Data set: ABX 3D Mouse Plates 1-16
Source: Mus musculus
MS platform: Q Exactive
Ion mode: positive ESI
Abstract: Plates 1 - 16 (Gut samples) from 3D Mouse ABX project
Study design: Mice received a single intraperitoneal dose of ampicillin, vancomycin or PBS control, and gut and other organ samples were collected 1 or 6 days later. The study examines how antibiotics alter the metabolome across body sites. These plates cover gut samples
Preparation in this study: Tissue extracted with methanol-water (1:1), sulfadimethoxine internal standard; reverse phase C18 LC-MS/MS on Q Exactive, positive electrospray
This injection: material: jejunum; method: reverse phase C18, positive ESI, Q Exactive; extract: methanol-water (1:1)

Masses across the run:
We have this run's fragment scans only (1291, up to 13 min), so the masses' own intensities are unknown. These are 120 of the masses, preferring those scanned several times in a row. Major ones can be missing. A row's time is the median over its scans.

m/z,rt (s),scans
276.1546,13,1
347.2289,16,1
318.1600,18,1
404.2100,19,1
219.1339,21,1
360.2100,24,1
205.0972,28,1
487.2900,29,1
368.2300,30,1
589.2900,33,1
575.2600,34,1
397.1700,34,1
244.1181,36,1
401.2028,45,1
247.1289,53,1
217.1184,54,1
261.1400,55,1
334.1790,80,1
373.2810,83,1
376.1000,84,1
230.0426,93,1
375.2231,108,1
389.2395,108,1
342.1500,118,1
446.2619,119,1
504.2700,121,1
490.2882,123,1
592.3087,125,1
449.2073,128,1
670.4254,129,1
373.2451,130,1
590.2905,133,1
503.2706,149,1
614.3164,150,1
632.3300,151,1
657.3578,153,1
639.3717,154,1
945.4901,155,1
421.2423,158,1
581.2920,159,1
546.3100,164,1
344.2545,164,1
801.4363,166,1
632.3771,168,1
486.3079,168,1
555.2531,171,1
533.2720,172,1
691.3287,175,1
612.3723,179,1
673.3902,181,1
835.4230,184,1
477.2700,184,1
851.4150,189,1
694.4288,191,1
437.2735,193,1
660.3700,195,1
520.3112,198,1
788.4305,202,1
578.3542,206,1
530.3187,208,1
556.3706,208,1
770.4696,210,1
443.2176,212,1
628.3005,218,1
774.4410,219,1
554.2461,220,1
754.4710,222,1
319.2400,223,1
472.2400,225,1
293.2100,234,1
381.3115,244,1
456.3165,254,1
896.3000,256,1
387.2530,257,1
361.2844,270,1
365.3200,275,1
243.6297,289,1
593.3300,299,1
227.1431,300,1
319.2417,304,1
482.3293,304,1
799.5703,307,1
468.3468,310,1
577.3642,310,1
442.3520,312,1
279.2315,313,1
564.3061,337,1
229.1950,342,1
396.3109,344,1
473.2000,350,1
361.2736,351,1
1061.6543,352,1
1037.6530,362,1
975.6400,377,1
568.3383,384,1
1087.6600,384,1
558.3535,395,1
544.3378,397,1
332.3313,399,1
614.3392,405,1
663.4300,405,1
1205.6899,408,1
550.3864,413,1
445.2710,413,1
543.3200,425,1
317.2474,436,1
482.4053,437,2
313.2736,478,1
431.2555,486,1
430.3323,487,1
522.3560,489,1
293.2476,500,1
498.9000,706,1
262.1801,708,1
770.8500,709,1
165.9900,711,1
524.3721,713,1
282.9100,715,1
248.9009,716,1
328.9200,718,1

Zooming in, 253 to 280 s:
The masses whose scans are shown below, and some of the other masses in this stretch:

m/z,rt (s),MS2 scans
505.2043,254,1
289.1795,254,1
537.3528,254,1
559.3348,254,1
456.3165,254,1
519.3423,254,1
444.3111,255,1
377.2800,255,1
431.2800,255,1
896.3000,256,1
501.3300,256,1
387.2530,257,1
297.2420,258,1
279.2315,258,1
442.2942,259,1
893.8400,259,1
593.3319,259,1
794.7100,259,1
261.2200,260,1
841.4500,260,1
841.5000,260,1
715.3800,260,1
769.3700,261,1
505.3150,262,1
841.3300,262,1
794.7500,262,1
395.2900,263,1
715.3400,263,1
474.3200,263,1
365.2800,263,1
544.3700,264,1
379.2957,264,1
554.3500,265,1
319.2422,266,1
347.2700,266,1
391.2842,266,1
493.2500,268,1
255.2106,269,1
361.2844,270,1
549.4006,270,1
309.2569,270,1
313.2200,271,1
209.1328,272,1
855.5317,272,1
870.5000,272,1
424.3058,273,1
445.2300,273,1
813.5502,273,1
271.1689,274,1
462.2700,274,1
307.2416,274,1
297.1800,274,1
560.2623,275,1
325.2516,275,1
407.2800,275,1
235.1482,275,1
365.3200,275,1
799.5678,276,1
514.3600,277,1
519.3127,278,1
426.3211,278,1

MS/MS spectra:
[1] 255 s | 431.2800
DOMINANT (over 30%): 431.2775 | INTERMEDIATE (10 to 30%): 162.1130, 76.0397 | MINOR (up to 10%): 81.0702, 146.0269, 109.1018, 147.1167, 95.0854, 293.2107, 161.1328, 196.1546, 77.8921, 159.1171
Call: Tentative composition C26H39O5+. A better scan would help confirm this.

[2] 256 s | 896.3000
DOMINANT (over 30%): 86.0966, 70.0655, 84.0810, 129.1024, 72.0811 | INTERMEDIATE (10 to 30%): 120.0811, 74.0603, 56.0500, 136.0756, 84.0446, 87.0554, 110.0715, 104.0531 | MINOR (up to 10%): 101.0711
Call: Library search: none. No formula scored well. Fragments with one fitting formula: 136.0756 C8H10NO+, 129.1024 C6H13N2O+, 120.0811 C8H10N+, 110.0715 C5H8N3+, 101.0711 C4H9N2O+, 87.0554 C3H7N2O+, 86.0966 C5H12N+, 84.0810 C5H10N+, 84.0446 C4H6NO+, 74.0603 C3H8NO+, 72.0811 C4H10N+, 70.0655 C4H8N+, 56.0500 C3H6N+.

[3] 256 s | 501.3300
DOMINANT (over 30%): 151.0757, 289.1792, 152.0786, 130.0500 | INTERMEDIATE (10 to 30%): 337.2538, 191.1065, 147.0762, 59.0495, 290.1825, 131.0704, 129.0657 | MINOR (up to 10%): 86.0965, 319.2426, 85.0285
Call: Tentatively Gln-CA, CC(CCC(=O)NC(CCC(N)=O)C(=O)O)C1CCC2C3C(O)CC4CC(O)CCC4(C)C3CC(O)C12C or a related isomer (C29H48N2O7, [M+H-2H2O]+). A better scan would help confirm this.
Fragment ions:
  m/z 337.2538 C24H33O+ loss of C5H12N2O4
  m/z 319.2426 C24H31+ loss of C5H14N2O5
  m/z 289.1792 C18H25O3+
  m/z 191.1065 C12H15O2+
  m/z 151.0757 C9H11O2+
  m/z 147.0762 C5H11N2O3+
  m/z 131.0704 C6H11O3+
  m/z 130.0500 C5H8NO3+
  m/z 129.0657 C5H9N2O2+
  m/z 86.0965 C5H12N+
  m/z 85.0285 C4H5O2+
  m/z 59.0495 C3H7O+
Chance of each structure for C29H48N2O7 [M+H-2H2O]+:
  Gln-CA, CC(CCC(=O)NC(CCC(N)=O)C(=O)O)C1CCC2C3C(O)CC4CC(O)CCC4(C)C3CC(O)C12C 37%
  not listed 63%

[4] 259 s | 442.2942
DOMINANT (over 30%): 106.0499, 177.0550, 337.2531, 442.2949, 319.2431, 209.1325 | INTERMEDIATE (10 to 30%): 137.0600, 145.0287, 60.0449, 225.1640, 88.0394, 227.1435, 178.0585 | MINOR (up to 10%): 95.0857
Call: Likely formula C27H43NO6 ([M+H-2H2O]+, ion C27H40NO4+).
Fragment ions:
  m/z 442.2949 C27H40NO4+ precursor
  m/z 337.2531 C24H33O+ loss of C3H7NO3
  m/z 319.2431 C24H31+ loss of C3H9NO4
  m/z 227.1435 C16H19O+
  m/z 225.1640 C17H21+
  m/z 209.1325 C16H17+
  m/z 177.0550 C10H9O3+
  m/z 145.0287 C9H5O2+
  m/z 137.0600 C8H9O2+
  m/z 106.0499 C3H8NO3+
  m/z 95.0857 C7H11+
  m/z 88.0394 C3H6NO2+
  m/z 60.0449 C2H6NO+

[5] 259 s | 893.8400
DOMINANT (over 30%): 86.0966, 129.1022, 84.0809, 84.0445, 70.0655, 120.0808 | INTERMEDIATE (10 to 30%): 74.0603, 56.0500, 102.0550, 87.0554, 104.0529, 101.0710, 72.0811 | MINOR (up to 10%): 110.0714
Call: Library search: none. No formula scored well. Fragments with one fitting formula: 129.1022 C6H13N2O+, 120.0808 C8H10N+, 110.0714 C5H8N3+, 102.0550 C4H8NO2+, 101.0710 C4H9N2O+, 87.0554 C3H7N2O+, 86.0966 C5H12N+, 84.0809 C5H10N+, 84.0445 C4H6NO+, 74.0603 C3H8NO+, 72.0811 C4H10N+, 70.0655 C4H8N+, 56.0500 C3H6N+.

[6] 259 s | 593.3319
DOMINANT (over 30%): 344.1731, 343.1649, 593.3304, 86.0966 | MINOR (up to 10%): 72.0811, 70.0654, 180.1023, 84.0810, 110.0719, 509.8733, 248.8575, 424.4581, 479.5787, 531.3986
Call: Likely formula C33H44N4O6 ([M+H]+, ion C33H45N4O6+). Class: Tetrapyrroles and derivatives. A better scan would help confirm this.
Fragment ions:
  m/z 593.3304 C33H45N4O6+ precursor
  m/z 344.1731 C19H24N2O4+•
  m/z 343.1649 C19H23N2O4+
  m/z 180.1023 C10H14NO2+
  m/z 110.0719 C5H8N3+
  m/z 86.0966 C5H12N+
  m/z 84.0810 C5H10N+
  m/z 72.0811 C4H10N+
  m/z 70.0654 C4H8N+
Chance of each structure for C33H44N4O6 [M+H]+:
  Urobilinogen, CCC1=C(C)C(Cc2[nH]c(Cc3[nH]c(CC4NC(=O)C(C)=C4CC)c(C)c3CCC(=O)O)c(CCC(=O)O)c2C)NC1=O 41%
  CCC=C(C)C(Cc1[nH]c(C=C2N=C(CC3NC(=O)C(C)=C3CC)C(C)=C2CCC(=O)O)c(CCC(=O)O)c1C)NC=O 7%
  not listed 52%

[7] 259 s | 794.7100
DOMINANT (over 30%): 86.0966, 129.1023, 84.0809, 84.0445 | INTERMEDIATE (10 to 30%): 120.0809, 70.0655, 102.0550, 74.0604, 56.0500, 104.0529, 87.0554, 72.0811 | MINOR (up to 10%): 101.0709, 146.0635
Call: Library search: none. No formula scored well. Fragments with one fitting formula: 129.1023 C6H13N2O+, 120.0809 C8H10N+, 102.0550 C4H8NO2+, 101.0709 C4H9N2O+, 87.0554 C3H7N2O+, 86.0966 C5H12N+, 84.0809 C5H10N+, 84.0445 C4H6NO+, 74.0604 C3H8NO+, 72.0811 C4H10N+, 70.0655 C4H8N+, 56.0500 C3H6N+.

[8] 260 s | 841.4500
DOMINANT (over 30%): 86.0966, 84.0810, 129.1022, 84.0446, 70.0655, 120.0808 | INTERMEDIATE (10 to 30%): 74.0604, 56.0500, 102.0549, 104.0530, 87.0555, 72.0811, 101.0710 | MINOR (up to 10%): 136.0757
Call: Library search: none. No formula scored well. Fragments with one fitting formula: 136.0757 C8H10NO+, 129.1022 C6H13N2O+, 120.0808 C8H10N+, 102.0549 C4H8NO2+, 101.0710 C4H9N2O+, 87.0555 C3H7N2O+, 86.0966 C5H12N+, 84.0810 C5H10N+, 84.0446 C4H6NO+, 74.0604 C3H8NO+, 72.0811 C4H10N+, 70.0655 C4H8N+, 56.0500 C3H6N+.

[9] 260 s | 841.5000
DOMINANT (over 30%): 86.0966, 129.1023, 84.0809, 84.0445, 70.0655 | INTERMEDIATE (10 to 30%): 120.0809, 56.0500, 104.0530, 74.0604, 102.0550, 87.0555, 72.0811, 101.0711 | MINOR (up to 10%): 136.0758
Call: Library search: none. No formula scored well. Fragments with one fitting formula: 136.0758 C8H10NO+, 129.1023 C6H13N2O+, 120.0809 C8H10N+, 102.0550 C4H8NO2+, 101.0711 C4H9N2O+, 87.0555 C3H7N2O+, 86.0966 C5H12N+, 84.0809 C5H10N+, 84.0445 C4H6NO+, 74.0604 C3H8NO+, 72.0811 C4H10N+, 70.0655 C4H8N+, 56.0500 C3H6N+.

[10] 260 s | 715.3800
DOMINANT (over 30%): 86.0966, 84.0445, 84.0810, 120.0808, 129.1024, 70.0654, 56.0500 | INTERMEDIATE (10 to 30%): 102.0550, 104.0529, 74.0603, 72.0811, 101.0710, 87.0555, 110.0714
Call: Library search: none. No formula scored well. Fragments with one fitting formula: 129.1024 C6H13N2O+, 120.0808 C8H10N+, 110.0714 C5H8N3+, 102.0550 C4H8NO2+, 101.0710 C4H9N2O+, 87.0555 C3H7N2O+, 86.0966 C5H12N+, 84.0810 C5H10N+, 84.0445 C4H6NO+, 74.0603 C3H8NO+, 72.0811 C4H10N+, 70.0654 C4H8N+, 56.0500 C3H6N+.

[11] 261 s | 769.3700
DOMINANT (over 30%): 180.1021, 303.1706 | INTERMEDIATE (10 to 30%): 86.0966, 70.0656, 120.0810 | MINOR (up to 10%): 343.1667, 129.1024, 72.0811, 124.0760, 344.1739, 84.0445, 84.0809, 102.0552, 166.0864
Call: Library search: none. No formula scored well. Fragments with one fitting formula: 129.1024 C6H13N2O+, 124.0760 C7H10NO+, 120.0810 C8H10N+, 86.0966 C5H12N+, 84.0809 C5H10N+, 84.0445 C4H6NO+, 72.0811 C4H10N+, 70.0656 C4H8N+.

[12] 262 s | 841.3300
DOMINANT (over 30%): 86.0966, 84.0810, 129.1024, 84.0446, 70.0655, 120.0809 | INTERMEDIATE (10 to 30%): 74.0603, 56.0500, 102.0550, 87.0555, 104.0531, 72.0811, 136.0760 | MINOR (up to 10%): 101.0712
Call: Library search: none. No formula scored well. Fragments with one fitting formula: 136.0760 C8H10NO+, 129.1024 C6H13N2O+, 120.0809 C8H10N+, 102.0550 C4H8NO2+, 101.0712 C4H9N2O+, 87.0555 C3H7N2O+, 86.0966 C5H12N+, 84.0810 C5H10N+, 84.0446 C4H6NO+, 74.0603 C3H8NO+, 72.0811 C4H10N+, 70.0655 C4H8N+, 56.0500 C3H6N+.

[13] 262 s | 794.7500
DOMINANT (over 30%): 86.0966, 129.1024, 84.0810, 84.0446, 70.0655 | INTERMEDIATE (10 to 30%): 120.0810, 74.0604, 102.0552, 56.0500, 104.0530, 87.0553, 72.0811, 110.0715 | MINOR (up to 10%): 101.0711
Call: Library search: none. No formula scored well. Fragments with one fitting formula: 129.1024 C6H13N2O+, 120.0810 C8H10N+, 110.0715 C5H8N3+, 102.0552 C4H8NO2+, 101.0711 C4H9N2O+, 87.0553 C3H7N2O+, 86.0966 C5H12N+, 84.0810 C5H10N+, 84.0446 C4H6NO+, 74.0604 C3H8NO+, 72.0811 C4H10N+, 70.0655 C4H8N+, 56.0500 C3H6N+.

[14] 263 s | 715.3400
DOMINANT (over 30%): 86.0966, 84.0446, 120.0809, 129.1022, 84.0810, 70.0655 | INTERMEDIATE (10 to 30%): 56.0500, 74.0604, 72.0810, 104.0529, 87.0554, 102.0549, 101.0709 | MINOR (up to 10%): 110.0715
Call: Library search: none. No formula scored well. Fragments with one fitting formula: 129.1022 C6H13N2O+, 120.0809 C8H10N+, 110.0715 C5H8N3+, 102.0549 C4H8NO2+, 101.0709 C4H9N2O+, 87.0554 C3H7N2O+, 86.0966 C5H12N+, 84.0810 C5H10N+, 84.0446 C4H6NO+, 74.0604 C3H8NO+, 72.0810 C4H10N+, 70.0655 C4H8N+, 56.0500 C3H6N+.

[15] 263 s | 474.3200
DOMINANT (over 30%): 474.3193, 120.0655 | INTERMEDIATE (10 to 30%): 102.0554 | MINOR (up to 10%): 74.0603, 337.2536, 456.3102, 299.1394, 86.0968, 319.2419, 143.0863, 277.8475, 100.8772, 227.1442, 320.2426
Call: Tentatively Thr-CA, CC(O)C(NC(=O)CCC(C)C1CCC2C3C(O)CC4CC(O)CCC4(C)C3CC(O)C12C)C(=O)O or a related isomer (C28H47NO7, [M+H-2H2O]+). A better scan would help confirm this.
Fragment ions:
  m/z 474.3193 C28H44NO5+ precursor
  m/z 456.3102 C28H42NO4+ loss of H2O
  m/z 337.2536 C24H33O+ loss of C4H11NO4
  m/z 320.2426 C16H34NO5+ loss of C12H10
  m/z 227.1442 C16H19O+
  m/z 143.0863 C11H11+
  m/z 120.0655 C4H10NO3+
  m/z 102.0554 C4H8NO2+
  m/z 86.0968 C5H12N+
  m/z 74.0603 C3H8NO+
Chance of each structure for C28H47NO7 [M+H-2H2O]+:
  Thr-CA, CC(O)C(NC(=O)CCC(C)C1CCC2C3C(O)CC4CC(O)CCC4(C)C3CC(O)C12C)C(=O)O 36%
  not listed 64%

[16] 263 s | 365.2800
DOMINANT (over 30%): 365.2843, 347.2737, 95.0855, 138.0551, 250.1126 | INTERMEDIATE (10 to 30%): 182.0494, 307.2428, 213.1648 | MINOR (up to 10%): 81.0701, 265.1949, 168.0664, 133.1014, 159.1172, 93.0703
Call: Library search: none. No formula scored well. Fragments with one fitting formula: 159.1172 C12H15+, 138.0551 C7H8NO2+, 133.1014 C10H13+, 95.0855 C7H11+, 93.0703 C7H9+, 81.0701 C6H9+.

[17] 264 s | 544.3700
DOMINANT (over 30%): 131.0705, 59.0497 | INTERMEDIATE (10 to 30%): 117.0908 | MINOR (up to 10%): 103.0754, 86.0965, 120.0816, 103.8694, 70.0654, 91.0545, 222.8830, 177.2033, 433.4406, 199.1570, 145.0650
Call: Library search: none. Formula candidates: C25H54NO11+, score 0.41. Fragments with one fitting formula: 131.0705 C6H11O3+, 120.0816 C8H10N+, 117.0908 C6H13O2+, 103.0754 C5H11O2+, 91.0545 C7H7+, 86.0965 C5H12N+, 70.0654 C4H8N+, 59.0497 C3H7O+.

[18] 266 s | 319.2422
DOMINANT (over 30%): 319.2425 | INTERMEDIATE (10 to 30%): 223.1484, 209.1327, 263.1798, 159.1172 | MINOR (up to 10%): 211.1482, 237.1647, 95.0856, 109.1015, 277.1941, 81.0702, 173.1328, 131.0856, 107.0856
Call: Tentative composition C24H31+.
Fragment ions:
  m/z 319.2425 C24H31+ precursor
  m/z 277.1941 C21H25+ loss of C3H6
  m/z 263.1798 C20H23+ loss of C4H8
  m/z 237.1647 C18H21+ loss of C6H10
  m/z 223.1484 C17H19+ loss of C7H12
  m/z 211.1482 C16H19+ loss of C8H12
  m/z 209.1327 C16H17+ loss of C8H14
  m/z 173.1328 C13H17+ loss of C11H14
  m/z 159.1172 C12H15+ loss of C12H16
  m/z 131.0856 C10H11+ loss of C14H20
  m/z 109.1015 C8H13+
  m/z 107.0856 C8H11+
  m/z 95.0856 C7H11+
  m/z 81.0702 C6H9+

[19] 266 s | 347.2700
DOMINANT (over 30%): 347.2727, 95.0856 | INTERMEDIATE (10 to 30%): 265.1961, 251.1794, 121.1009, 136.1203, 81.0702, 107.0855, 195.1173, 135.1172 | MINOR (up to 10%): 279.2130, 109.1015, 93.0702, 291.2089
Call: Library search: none. Formula candidates: C21H35N2O2+, score 0.38. Fragments with one fitting formula: 135.1172 C10H15+, 121.1009 C9H13+, 109.1015 C8H13+, 107.0855 C8H11+, 95.0856 C7H11+, 93.0702 C7H9+, 81.0702 C6H9+.

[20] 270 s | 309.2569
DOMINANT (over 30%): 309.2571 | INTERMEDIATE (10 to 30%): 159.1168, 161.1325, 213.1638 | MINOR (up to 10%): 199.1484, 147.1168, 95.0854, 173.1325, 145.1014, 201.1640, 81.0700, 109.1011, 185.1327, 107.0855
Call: Tentative composition C23H33+. A better scan would help confirm this.
Fragment ions:
  m/z 309.2571 C23H33+ precursor
  m/z 213.1638 C16H21+ loss of C7H12
  m/z 201.1640 C15H21+ loss of C8H12
  m/z 199.1484 C15H19+ loss of C8H14
  m/z 185.1327 C14H17+ loss of C9H16
  m/z 173.1325 C13H17+ loss of C10H16
  m/z 161.1325 C12H17+ loss of C11H16
  m/z 159.1168 C12H15+ loss of C11H18
  m/z 147.1168 C11H15+ loss of C12H18
  m/z 145.1014 C11H13+ loss of C12H20
  m/z 109.1011 C8H13+
  m/z 107.0855 C8H11+
  m/z 95.0854 C7H11+
  m/z 81.0700 C6H9+

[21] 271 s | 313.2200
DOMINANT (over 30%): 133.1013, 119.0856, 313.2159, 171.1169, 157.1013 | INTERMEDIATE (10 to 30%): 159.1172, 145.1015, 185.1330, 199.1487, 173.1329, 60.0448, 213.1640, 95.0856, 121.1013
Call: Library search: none. No formula scored well. Fragments with one fitting formula: 121.1013 C9H13+, 95.0856 C7H11+, 60.0448 C2H6NO+.

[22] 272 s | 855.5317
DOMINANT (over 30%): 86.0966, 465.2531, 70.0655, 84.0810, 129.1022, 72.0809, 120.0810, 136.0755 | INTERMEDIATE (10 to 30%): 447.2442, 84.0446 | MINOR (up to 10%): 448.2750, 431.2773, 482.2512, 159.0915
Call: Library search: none. No formula scored well. Fragments with one fitting formula: 159.0915 C10H11N2+, 129.1022 C6H13N2O+, 120.0810 C8H10N+, 86.0966 C5H12N+, 84.0810 C5H10N+, 84.0446 C4H6NO+, 72.0809 C4H10N+, 70.0655 C4H8N+.

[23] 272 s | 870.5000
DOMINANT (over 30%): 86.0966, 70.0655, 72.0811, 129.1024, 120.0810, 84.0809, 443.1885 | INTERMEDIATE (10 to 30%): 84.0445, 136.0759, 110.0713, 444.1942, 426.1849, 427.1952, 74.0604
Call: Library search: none. No formula scored well. Fragments with one fitting formula: 136.0759 C8H10NO+, 129.1024 C6H13N2O+, 120.0810 C8H10N+, 110.0713 C5H8N3+, 86.0966 C5H12N+, 84.0809 C5H10N+, 84.0445 C4H6NO+, 74.0604 C3H8NO+, 72.0811 C4H10N+, 70.0655 C4H8N+.

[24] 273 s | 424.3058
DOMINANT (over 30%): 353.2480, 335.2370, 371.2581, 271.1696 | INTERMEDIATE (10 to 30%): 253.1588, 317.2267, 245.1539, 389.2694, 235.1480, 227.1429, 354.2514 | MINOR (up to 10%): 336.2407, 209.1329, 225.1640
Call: Tentatively 7-Ketodeoxycholic acid, CC(CCC(=O)O)C1CCC2C3C(=O)CC4CC(O)CCC4(C)C3CC(O)C12C (C24H38O5, [M+NH4]+). Class: Steroids and steroid derivatives.
Fragment ions:
  m/z 389.2694 C24H37O4+ loss of H2O + NH3
  m/z 371.2581 C24H35O3+ loss of 2 H2O + NH3
  m/z 353.2480 C24H33O2+
  m/z 335.2370 C24H31O+
  m/z 227.1429 C16H19O+
  m/z 225.1640 C17H21+
  m/z 209.1329 C16H17+
Chance of each structure for C24H38O5 [M+NH4]+:
  7-Ketodeoxycholic acid, CC(CCC(=O)O)C1CCC2C3C(=O)CC4CC(O)CCC4(C)C3CC(O)C12C 67%
  not listed 33%

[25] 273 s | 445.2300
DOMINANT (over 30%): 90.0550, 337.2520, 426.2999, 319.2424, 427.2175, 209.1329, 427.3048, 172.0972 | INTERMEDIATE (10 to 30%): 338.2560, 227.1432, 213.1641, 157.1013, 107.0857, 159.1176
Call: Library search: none. No formula scored well. Fragments with one fitting formula: 172.0972 C8H14NO3+, 159.1176 C12H15+, 157.1013 C12H13+, 107.0857 C8H11+, 90.0550 C3H8NO2+.

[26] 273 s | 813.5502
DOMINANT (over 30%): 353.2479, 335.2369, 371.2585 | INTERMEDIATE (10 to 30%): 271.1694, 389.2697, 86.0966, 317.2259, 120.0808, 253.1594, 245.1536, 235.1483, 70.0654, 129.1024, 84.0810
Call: Comes out with scan 24, and together they fit one molecule, C24H38O5, as [M+NH4]+ there and [2M+H]+ here. Going by this scan only: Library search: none. No formula scored well. Fragments with one fitting formula: 129.1024 C6H13N2O+, 120.0808 C8H10N+, 86.0966 C5H12N+, 84.0810 C5H10N+, 70.0654 C4H8N+.

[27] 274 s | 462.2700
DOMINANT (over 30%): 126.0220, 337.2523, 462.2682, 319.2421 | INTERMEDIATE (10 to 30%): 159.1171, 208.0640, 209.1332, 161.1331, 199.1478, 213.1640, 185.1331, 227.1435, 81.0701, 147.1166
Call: Tentative composition C26H40NO4S+.
Fragment ions:
  m/z 462.2682 C26H40NO4S+ precursor
  m/z 337.2523 C24H33O+ loss of C2H7NO3S
  m/z 319.2421 C24H31+
  m/z 227.1435 C16H19O+
  m/z 213.1640 C16H21+
  m/z 209.1332 C16H17+
  m/z 208.0640 C7H14NO4S+
  m/z 199.1478 C15H19+
  m/z 185.1331 C14H17+
  m/z 161.1331 C12H17+
  m/z 159.1171 C12H15+
  m/z 147.1166 C11H15+
  m/z 126.0220 C2H8NO3S+
  m/z 81.0701 C6H9+

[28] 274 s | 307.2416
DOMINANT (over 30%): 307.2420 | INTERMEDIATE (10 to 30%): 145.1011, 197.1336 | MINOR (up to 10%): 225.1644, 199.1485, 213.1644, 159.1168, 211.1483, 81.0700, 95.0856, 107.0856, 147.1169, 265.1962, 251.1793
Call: Tentative composition C23H31+. Another ion of the same compound would help confirm this.
Fragment ions:
  m/z 307.2420 C23H31+ precursor
  m/z 265.1962 C20H25+ loss of C3H6
  m/z 251.1793 C19H23+ loss of C4H8
  m/z 225.1644 C17H21+ loss of C6H10
  m/z 213.1644 C16H21+ loss of C7H10
  m/z 211.1483 C16H19+ loss of C7H12
  m/z 199.1485 C15H19+ loss of C8H12
  m/z 197.1336 C15H17+ loss of C8H14
  m/z 159.1168 C12H15+ loss of C11H16
  m/z 147.1169 C11H15+ loss of C12H16
  m/z 145.1011 C11H13+ loss of C12H18
  m/z 107.0856 C8H11+
  m/z 95.0856 C7H11+
  m/z 81.0700 C6H9+

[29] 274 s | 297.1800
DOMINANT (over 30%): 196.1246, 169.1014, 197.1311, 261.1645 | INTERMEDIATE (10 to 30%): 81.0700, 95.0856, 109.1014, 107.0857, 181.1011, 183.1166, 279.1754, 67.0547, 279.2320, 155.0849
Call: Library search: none. No formula scored well. Fragments with one fitting formula: 109.1014 C8H13+, 107.0857 C8H11+, 95.0856 C7H11+, 81.0700 C6H9+, 67.0547 C5H7+.

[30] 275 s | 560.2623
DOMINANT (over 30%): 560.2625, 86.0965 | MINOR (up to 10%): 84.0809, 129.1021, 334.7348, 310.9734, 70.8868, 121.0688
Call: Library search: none. No formula scored well. Fragments with one fitting formula: 129.1021 C6H13N2O+, 86.0965 C5H12N+, 84.0809 C5H10N+.

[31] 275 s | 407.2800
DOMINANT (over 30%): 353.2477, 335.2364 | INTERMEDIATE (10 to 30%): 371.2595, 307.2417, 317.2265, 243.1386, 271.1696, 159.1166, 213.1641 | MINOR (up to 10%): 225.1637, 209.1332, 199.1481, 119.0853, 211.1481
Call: Appears at about the same time as scan 24, and the two masses fit one molecule, C24H38O5, as [M+NH4]+ there and [M+H]+ here. Going by this scan only: Putatively 3-alpha-7-beta-12-keto (C24H38O5, [M+H]+): CC(CCC(=O)O)C1CCC2C3C(O)CC4CC(O)CCC4(C)C3CC(=O)C12C. Belongs to Steroids and steroid derivatives.
Fragment ions:
  m/z 371.2595 C24H35O3+ loss of 2 H2O
  m/z 353.2477 C24H33O2+ loss of 3 H2O
  m/z 335.2364 C24H31O+
  m/z 317.2265 C24H29+
  m/z 307.2417 C23H31+
  m/z 213.1641 C16H21+ loss of C8H18O5
  m/z 211.1481 C16H19+
  m/z 209.1332 C16H17+
  m/z 199.1481 C15H19+
  m/z 159.1166 C12H15+
  m/z 119.0853 C9H11+

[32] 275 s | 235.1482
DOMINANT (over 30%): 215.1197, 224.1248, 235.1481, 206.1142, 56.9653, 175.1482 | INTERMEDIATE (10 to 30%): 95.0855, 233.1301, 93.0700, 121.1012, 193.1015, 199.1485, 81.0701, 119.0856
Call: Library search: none. No formula scored well. Neutral losses: C3H6 to 193.1015.

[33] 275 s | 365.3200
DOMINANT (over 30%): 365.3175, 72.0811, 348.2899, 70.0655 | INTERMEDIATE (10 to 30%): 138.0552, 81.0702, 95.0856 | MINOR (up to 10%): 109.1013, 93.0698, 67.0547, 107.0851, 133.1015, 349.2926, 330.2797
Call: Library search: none. No formula scored well. Fragments with one fitting formula: 138.0552 C7H8NO2+, 133.1015 C10H13+, 109.1013 C8H13+, 107.0851 C8H11+, 95.0856 C7H11+, 93.0698 C7H9+, 81.0702 C6H9+, 72.0811 C4H10N+, 70.0655 C4H8N+, 67.0547 C5H7+.

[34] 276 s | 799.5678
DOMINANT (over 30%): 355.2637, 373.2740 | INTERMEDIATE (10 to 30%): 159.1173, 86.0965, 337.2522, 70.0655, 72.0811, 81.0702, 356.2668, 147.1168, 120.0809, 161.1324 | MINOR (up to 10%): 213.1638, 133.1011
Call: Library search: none. No formula scored well. Fragments with one fitting formula: 161.1324 C12H17+, 159.1173 C12H15+, 147.1168 C11H15+, 133.1011 C10H13+, 120.0809 C8H10N+, 86.0965 C5H12N+, 81.0702 C6H9+, 72.0811 C4H10N+, 70.0655 C4H8N+.

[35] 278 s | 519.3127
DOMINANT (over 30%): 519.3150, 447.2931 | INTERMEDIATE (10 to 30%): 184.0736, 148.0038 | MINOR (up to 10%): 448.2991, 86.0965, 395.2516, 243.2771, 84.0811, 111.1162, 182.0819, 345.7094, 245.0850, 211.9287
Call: Tentatively CCCCCCCOCCOCCOCCOCCOCCOCCOCCOCCC(=O)O (C24H48O10, [M+Na]+).
Fragment ions:
  m/z 519.3150 C24H48NaO10+ precursor
  m/z 447.2931 C21H44NaO8+ loss of C3H4O2
  m/z 111.1162 C8H15+
Chance of each structure for C24H48O10 [M+Na]+:
  CCCCCCCOCCOCCOCCOCCOCCOCCOCCOCCC(=O)O 60%
  not listed 40%

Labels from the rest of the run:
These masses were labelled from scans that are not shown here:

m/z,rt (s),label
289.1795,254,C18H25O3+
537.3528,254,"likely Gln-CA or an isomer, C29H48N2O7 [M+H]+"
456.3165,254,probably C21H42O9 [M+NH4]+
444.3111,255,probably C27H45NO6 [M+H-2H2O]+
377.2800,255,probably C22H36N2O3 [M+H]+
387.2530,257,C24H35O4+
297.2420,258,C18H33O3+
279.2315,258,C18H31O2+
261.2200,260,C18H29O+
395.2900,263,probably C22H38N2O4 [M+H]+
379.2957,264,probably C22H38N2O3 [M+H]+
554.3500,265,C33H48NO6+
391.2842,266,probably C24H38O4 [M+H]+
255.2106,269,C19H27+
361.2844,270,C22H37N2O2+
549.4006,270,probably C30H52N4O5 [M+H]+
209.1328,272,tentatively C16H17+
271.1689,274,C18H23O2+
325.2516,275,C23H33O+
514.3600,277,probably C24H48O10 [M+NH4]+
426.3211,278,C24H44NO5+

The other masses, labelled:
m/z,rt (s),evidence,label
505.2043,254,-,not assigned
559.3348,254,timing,probably [M+Na]+ of the molecule that gives 537.3528 (likely Gln-CA or an isomer)
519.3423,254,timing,probably [M+H-H2O]+ of the molecule that gives 537.3528 (likely Gln-CA or an isomer)
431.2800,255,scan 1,tentatively C26H39O5+
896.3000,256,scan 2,not assigned
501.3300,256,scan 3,"tentatively Gln-CA or an isomer, C29H48N2O7 [M+H-2H2O]+"
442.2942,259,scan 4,probably C27H43NO6 [M+H-2H2O]+
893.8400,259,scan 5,not assigned
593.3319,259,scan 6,probably C33H44N4O6 [M+H]+
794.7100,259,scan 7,not assigned
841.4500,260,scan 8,not assigned
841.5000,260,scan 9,not assigned
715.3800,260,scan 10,not assigned
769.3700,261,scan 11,not assigned
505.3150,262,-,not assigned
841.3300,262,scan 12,not assigned
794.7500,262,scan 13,not assigned
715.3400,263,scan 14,not assigned
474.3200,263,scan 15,"tentatively Thr-CA or an isomer, C28H47NO7 [M+H-2H2O]+"
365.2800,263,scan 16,not assigned
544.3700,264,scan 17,not assigned
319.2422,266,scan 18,tentatively C24H31+
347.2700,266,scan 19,not assigned
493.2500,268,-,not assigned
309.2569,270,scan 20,tentatively C23H33+
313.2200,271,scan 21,not assigned
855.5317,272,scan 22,not assigned
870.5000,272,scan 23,not assigned
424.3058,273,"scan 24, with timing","tentatively 7-Ketodeoxycholic acid, C24H38O5 [M+NH4]+, though it may just be [M+NH4]+ of the molecule that gives 407.2800 (putatively 3-alpha-7-beta-12-keto)"
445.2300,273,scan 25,not assigned
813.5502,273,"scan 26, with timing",probably [2M+H]+ of the molecule that gives 407.2800 (putatively 3-alpha-7-beta-12-keto)
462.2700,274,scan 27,tentatively C26H40NO4S+
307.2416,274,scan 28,tentatively C23H31+
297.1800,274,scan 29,not assigned
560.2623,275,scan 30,not assigned
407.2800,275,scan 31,"putatively 3-alpha-7-beta-12-keto, C24H38O5 [M+H]+"
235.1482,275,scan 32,not assigned
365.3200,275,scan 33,not assigned
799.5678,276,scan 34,not assigned
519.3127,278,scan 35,"tentatively CCCCCCCOCCOCCOCCOCCOCCOCCOCCOCCC(=O)O, C24H48O10 [M+Na]+, usually a lab contaminant"

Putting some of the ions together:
- At 254 s, 3 masses probably come from one molecule, likely Gln-CA or an isomer (C29H48N2O7): 537.3528 [M+H]+, 559.3348 [M+Na]+ and 519.3423 [M+H-H2O]+.
- At 275 s, 2 masses probably come from one molecule, putatively 3-alpha-7-beta-12-keto (C24H38O5): 407.2800 [M+H]+ and 813.5502 [2M+H]+.